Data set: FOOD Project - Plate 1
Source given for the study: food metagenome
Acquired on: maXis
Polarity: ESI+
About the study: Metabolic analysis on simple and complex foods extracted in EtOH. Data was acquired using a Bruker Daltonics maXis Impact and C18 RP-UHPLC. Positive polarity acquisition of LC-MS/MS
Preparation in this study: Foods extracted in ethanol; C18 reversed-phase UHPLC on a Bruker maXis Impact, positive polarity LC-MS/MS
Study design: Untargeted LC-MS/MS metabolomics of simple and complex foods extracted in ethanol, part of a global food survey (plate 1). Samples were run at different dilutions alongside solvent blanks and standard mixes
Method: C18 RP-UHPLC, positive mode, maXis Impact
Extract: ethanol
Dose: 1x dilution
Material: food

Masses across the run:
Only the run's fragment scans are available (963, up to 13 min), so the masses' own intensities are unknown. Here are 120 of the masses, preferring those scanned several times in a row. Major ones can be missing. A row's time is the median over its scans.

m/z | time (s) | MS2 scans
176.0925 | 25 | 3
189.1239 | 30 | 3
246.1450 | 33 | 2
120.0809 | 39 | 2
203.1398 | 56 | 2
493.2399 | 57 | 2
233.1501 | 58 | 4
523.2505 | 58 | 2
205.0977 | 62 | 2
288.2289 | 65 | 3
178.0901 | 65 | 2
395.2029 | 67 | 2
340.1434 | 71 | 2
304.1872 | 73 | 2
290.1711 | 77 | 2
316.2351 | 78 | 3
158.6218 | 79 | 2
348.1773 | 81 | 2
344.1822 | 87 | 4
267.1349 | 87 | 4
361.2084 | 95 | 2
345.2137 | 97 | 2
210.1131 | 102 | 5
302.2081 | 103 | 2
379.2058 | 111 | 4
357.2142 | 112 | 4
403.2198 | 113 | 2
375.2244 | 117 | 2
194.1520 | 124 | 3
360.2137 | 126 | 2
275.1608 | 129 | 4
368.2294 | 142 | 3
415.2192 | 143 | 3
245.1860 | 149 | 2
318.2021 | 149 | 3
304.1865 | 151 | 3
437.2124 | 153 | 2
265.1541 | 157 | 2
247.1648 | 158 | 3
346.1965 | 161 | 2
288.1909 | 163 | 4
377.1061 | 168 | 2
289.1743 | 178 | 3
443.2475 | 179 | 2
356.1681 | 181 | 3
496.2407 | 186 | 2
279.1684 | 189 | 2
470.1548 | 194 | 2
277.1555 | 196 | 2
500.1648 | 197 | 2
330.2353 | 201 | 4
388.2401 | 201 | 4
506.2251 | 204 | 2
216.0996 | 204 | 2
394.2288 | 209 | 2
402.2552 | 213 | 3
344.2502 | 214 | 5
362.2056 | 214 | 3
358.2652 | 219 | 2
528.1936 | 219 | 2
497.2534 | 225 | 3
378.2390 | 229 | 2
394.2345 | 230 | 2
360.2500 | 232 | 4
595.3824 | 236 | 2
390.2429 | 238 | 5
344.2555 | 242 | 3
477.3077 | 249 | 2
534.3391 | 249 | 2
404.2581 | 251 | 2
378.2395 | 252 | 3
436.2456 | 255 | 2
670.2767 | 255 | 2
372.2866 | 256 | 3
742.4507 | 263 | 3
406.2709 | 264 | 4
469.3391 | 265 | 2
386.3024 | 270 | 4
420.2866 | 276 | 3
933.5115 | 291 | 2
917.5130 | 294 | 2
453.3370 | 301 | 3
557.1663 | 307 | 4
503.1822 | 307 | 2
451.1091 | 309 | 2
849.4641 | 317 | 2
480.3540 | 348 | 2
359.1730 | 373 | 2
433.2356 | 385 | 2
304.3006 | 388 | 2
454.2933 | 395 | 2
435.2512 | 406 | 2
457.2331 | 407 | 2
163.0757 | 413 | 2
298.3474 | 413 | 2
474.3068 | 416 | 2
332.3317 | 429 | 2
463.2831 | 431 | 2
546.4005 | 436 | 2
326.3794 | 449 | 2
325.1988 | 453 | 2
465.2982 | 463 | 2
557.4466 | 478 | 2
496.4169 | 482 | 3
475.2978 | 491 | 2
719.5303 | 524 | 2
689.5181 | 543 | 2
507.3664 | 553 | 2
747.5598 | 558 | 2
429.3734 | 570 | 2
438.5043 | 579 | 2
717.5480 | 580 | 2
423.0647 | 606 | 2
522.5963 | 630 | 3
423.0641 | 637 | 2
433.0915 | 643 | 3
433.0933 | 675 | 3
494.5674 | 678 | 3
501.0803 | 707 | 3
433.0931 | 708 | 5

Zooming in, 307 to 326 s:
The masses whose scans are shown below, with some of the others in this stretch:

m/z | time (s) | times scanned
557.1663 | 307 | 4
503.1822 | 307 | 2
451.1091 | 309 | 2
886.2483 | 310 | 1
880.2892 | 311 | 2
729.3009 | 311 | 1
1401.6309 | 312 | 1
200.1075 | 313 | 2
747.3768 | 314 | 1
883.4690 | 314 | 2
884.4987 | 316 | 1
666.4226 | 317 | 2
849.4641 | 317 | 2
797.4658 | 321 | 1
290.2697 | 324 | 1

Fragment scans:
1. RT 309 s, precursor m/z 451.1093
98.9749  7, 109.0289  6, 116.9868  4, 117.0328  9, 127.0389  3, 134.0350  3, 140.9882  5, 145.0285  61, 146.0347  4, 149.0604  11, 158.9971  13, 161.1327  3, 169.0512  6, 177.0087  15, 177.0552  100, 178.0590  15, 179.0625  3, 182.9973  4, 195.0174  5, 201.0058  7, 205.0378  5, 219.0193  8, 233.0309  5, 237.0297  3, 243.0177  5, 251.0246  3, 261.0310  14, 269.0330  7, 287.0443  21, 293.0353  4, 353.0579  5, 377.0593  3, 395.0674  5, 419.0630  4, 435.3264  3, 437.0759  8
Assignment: Small ions: 169.0512 C9H5N4+, 109.0289 C6H5O2+.

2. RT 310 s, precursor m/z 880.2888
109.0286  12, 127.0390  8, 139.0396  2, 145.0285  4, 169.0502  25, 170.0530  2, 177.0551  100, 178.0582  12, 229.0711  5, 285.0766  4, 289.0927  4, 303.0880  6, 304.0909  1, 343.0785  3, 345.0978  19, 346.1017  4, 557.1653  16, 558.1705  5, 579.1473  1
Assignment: Tentatively COc1cc(C=CC(=O)OCC2OC(COC(C)=O)(OC3OC(COC(C)=O)C(O)C(OC(C)=O)C3OC(C)=O)C(OC(=O)C=Cc3ccc(O)c(OC)c3)C2O)ccc1O or a related isomer (C40H46O21, [M+NH4]+). Estimated probability 0.53.
Peak assignments:
  109.0286: C6H5O2+
  127.0390: C6H7O3+
  169.0502: C8H9O4+
  177.0551: C10H9O3+
  229.0711: C10H13O6+
  285.0766: C16H13O5+
  303.0880: C16H15O6+
  345.0978: C18H17O7+
  557.1653: C28H29O12+

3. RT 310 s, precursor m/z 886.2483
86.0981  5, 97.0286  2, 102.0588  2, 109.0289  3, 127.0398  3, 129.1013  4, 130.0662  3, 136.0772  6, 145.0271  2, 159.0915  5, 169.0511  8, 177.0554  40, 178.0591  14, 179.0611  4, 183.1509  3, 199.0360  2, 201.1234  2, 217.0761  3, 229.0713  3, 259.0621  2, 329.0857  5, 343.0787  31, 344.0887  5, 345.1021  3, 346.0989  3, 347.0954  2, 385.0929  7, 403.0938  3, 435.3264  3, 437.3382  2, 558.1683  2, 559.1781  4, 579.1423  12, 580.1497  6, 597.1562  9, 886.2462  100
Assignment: Small ions: 159.0915 C10H11N2+, 130.0662 C9H8N+, 127.0398 C6H7O3+, 109.0289 C6H5O2+, 97.0286 C5H5O2+.

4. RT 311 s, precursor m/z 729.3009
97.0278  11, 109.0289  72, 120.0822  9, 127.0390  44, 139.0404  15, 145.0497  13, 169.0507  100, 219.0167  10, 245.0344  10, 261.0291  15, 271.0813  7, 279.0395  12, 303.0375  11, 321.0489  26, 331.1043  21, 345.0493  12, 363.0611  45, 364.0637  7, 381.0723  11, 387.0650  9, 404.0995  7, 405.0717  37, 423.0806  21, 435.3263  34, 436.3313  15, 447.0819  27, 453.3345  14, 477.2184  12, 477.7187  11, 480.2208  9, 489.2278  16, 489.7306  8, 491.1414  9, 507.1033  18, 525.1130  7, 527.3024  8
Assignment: Small ions: 109.0289 C6H5O2+.

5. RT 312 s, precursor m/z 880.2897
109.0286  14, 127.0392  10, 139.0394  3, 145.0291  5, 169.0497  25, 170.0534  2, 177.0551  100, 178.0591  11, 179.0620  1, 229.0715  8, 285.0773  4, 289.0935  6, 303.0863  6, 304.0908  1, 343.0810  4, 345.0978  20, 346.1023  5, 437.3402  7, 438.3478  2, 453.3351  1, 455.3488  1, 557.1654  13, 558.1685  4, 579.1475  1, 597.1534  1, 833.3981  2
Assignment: Tentatively COc1cc(C=CC(=O)OCC2OC(COC(C)=O)(OC3OC(COC(C)=O)C(O)C(OC(C)=O)C3OC(C)=O)C(OC(=O)C=Cc3ccc(O)c(OC)c3)C2O)ccc1O or a related isomer (C40H46O21, [M+NH4]+). Estimated probability 0.53.
Peak assignments:
  109.0286: C6H5O2+
  127.0392: C6H7O3+
  145.0291: C9H5O2+
  169.0497: C8H9O4+
  177.0551: C10H9O3+
  229.0715: C10H13O6+
  289.0935: C12H17O8+
  303.0863: C16H15O6+
  345.0978: C18H17O7+
  557.1654: C28H29O12+

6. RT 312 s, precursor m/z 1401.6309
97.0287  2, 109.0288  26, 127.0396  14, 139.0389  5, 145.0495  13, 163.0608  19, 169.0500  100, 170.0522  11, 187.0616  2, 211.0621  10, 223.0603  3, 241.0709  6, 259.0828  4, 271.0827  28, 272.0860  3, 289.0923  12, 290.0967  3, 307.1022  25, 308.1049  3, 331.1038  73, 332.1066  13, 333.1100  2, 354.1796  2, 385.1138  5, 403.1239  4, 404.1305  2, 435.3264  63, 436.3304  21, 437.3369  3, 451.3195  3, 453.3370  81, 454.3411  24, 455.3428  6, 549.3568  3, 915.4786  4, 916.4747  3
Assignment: Small ions: 127.0396 C6H7O3+, 109.0288 C6H5O2+.

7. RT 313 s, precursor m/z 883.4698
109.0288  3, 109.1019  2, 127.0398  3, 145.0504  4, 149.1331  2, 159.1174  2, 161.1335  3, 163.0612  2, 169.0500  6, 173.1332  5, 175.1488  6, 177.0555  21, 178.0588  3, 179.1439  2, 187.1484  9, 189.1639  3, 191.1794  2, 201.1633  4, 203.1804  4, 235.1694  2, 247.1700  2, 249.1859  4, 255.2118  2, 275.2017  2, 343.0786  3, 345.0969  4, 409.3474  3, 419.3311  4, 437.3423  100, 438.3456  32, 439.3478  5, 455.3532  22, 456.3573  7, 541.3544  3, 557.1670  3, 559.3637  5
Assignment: C45H71O17+; most likely C45H70O17 as [M+H]+. No structure assigned. Estimated probability 0.77.
Peak assignments:
  169.0500: C8H9O4+
  173.1332: C13H17+
  175.1488: C13H19+
  177.0555: C10H9O3+
  187.1484: C14H19+
  249.1859: C16H25O2+
  419.3311: C30H43O+
  437.3423: C30H45O2+
  455.3532: C30H47O3+
  559.3637: C33H51O7+

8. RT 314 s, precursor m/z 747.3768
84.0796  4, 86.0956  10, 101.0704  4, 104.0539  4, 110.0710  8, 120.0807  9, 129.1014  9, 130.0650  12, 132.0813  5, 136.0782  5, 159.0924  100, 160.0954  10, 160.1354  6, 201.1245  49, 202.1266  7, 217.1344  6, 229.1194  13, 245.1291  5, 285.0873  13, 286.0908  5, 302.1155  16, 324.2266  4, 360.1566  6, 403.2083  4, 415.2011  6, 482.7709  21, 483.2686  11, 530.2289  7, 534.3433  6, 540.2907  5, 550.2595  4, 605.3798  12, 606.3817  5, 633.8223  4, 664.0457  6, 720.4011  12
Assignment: Small ions: 159.0924 C10H11N2+, 130.0650 C9H8N+, 110.0710 C5H8N3+. Commonly read as 159.0924 (tryptophan immonium), though other structures fit.

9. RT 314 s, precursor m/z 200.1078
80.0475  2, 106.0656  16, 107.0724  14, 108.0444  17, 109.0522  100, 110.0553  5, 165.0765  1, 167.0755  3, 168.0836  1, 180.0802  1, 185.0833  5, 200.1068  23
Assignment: Tentatively 3-(4-methylanilino)phenol, Cc1ccc(Nc2cccc(O)c2)cc1 or a related isomer (C13H13NO, [M+H]+). Estimated probability 0.51.
Peak assignments:
  106.0656: C7H8N+
  107.0724: C7H9N+•
  108.0444: C6H6NO+
  109.0522: C6H7NO+•
  200.1068: precursor

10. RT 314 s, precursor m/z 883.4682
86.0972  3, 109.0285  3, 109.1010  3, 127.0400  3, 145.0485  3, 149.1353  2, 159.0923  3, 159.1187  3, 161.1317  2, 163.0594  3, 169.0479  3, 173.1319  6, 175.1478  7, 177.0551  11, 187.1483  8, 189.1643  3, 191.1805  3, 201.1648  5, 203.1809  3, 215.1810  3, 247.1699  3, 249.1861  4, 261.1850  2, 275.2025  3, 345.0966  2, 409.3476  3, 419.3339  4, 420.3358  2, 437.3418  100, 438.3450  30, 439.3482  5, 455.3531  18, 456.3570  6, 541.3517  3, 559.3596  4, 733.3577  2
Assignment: C45H71O17+; most likely C45H70O17 as [M+H]+. No structure assigned. Estimated probability 0.77.
Peak assignments:
  175.1478: C13H19+
  177.0551: C10H9O3+
  187.1483: C14H19+
  201.1648: C15H21+
  249.1861: C16H25O2+
  437.3418: C30H45O2+
  455.3531: C30H47O3+

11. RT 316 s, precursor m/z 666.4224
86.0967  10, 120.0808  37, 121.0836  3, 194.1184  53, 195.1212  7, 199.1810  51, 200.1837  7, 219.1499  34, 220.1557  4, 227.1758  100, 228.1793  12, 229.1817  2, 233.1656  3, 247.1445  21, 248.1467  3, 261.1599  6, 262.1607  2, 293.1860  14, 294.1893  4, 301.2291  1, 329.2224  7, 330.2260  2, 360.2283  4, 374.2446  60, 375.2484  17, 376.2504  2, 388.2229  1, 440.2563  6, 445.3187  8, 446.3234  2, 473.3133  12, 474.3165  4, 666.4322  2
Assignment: Small ions: 86.0967 C5H12N+.

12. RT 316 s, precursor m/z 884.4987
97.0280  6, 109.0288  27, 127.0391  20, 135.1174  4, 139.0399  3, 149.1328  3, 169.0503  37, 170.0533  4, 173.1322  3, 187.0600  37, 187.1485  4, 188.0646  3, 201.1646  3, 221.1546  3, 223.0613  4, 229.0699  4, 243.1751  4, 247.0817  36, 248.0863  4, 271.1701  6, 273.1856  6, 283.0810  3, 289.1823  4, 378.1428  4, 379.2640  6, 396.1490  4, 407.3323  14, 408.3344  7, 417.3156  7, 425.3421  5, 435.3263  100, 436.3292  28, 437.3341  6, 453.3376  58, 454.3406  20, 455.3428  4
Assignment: Small ions: 127.0391 C6H7O3+, 109.0288 C6H5O2+.

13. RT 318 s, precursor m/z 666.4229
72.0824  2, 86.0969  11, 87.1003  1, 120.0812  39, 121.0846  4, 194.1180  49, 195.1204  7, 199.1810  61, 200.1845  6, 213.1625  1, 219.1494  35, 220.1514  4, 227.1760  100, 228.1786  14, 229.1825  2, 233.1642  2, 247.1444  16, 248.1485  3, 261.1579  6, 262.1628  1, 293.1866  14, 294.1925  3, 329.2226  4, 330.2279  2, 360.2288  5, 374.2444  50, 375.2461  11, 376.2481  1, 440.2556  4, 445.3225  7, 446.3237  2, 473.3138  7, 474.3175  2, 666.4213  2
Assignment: Small ions: 86.0969 C5H12N+.

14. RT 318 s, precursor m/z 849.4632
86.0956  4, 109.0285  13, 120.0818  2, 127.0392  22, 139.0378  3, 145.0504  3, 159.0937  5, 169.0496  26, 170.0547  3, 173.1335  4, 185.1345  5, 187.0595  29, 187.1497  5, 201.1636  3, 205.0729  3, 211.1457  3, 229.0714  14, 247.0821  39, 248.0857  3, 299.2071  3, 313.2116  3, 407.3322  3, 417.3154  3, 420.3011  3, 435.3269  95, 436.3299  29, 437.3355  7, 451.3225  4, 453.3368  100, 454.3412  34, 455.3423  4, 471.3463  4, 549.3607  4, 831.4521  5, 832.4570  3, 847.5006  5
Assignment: The ion is C45H69O15+. Estimated probability 0.91. Likely class: Steroids and steroid derivatives.
Peak assignments:
  109.0285: C6H5O2+
  127.0392: C6H7O3+
  169.0496: C8H9O4+
  173.1335: C13H17+
  229.0714: C10H13O6+
  247.0821: C10H15O7+
  435.3269: C30H43O2+
  451.3225: C30H43O3+
  453.3368: C30H45O3+
  831.4521: C45H67O14+

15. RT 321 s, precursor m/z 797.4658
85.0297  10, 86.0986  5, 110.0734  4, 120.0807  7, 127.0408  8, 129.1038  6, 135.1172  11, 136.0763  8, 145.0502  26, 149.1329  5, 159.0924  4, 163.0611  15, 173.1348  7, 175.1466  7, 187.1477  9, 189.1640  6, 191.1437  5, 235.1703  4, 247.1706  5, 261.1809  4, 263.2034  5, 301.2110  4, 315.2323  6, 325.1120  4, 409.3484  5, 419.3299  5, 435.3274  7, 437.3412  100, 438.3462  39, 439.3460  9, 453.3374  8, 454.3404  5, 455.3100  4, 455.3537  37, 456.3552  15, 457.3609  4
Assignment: Small ions: 149.1329 C11H17+, 136.0763 C8H10NO+, 135.1172 C10H15+.

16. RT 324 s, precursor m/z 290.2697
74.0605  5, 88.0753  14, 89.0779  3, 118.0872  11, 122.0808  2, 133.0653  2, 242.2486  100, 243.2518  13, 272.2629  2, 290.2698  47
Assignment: The ion is C16H36NO3+. Estimated probability 0.99.
Peak assignments:
  74.0605: C3H8NO+
  88.0753: C4H10NO+
  118.0872: C5H12NO2+
  242.2486: C15H32NO+
  290.2698: precursor

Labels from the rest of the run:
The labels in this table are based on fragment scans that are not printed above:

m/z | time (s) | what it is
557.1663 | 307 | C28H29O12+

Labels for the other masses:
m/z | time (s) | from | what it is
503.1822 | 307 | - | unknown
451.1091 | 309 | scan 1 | unknown
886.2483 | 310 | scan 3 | unknown
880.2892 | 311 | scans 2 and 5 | tentatively COc1cc(C=CC(=O)OCC2OC(COC(C)=O)(OC3OC(COC(C)=O)C(O)C(OC(C)=O)C3OC(C)=O)C(OC(=O)C=Cc3ccc(O)c(OC)c3)C2O)ccc1O or an isomer, C40H46O21 [M+NH4]+
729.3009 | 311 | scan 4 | unknown
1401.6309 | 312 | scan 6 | unknown
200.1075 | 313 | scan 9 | tentatively 3-(4-methylanilino)phenol or an isomer, C13H13NO [M+H]+
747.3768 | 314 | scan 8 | unknown
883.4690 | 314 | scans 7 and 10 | probably C45H70O17 [M+H]+
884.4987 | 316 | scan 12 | unknown
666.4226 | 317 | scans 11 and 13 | unknown
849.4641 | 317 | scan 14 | C45H69O15+
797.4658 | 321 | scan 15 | unknown
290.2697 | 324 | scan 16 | C16H36NO3+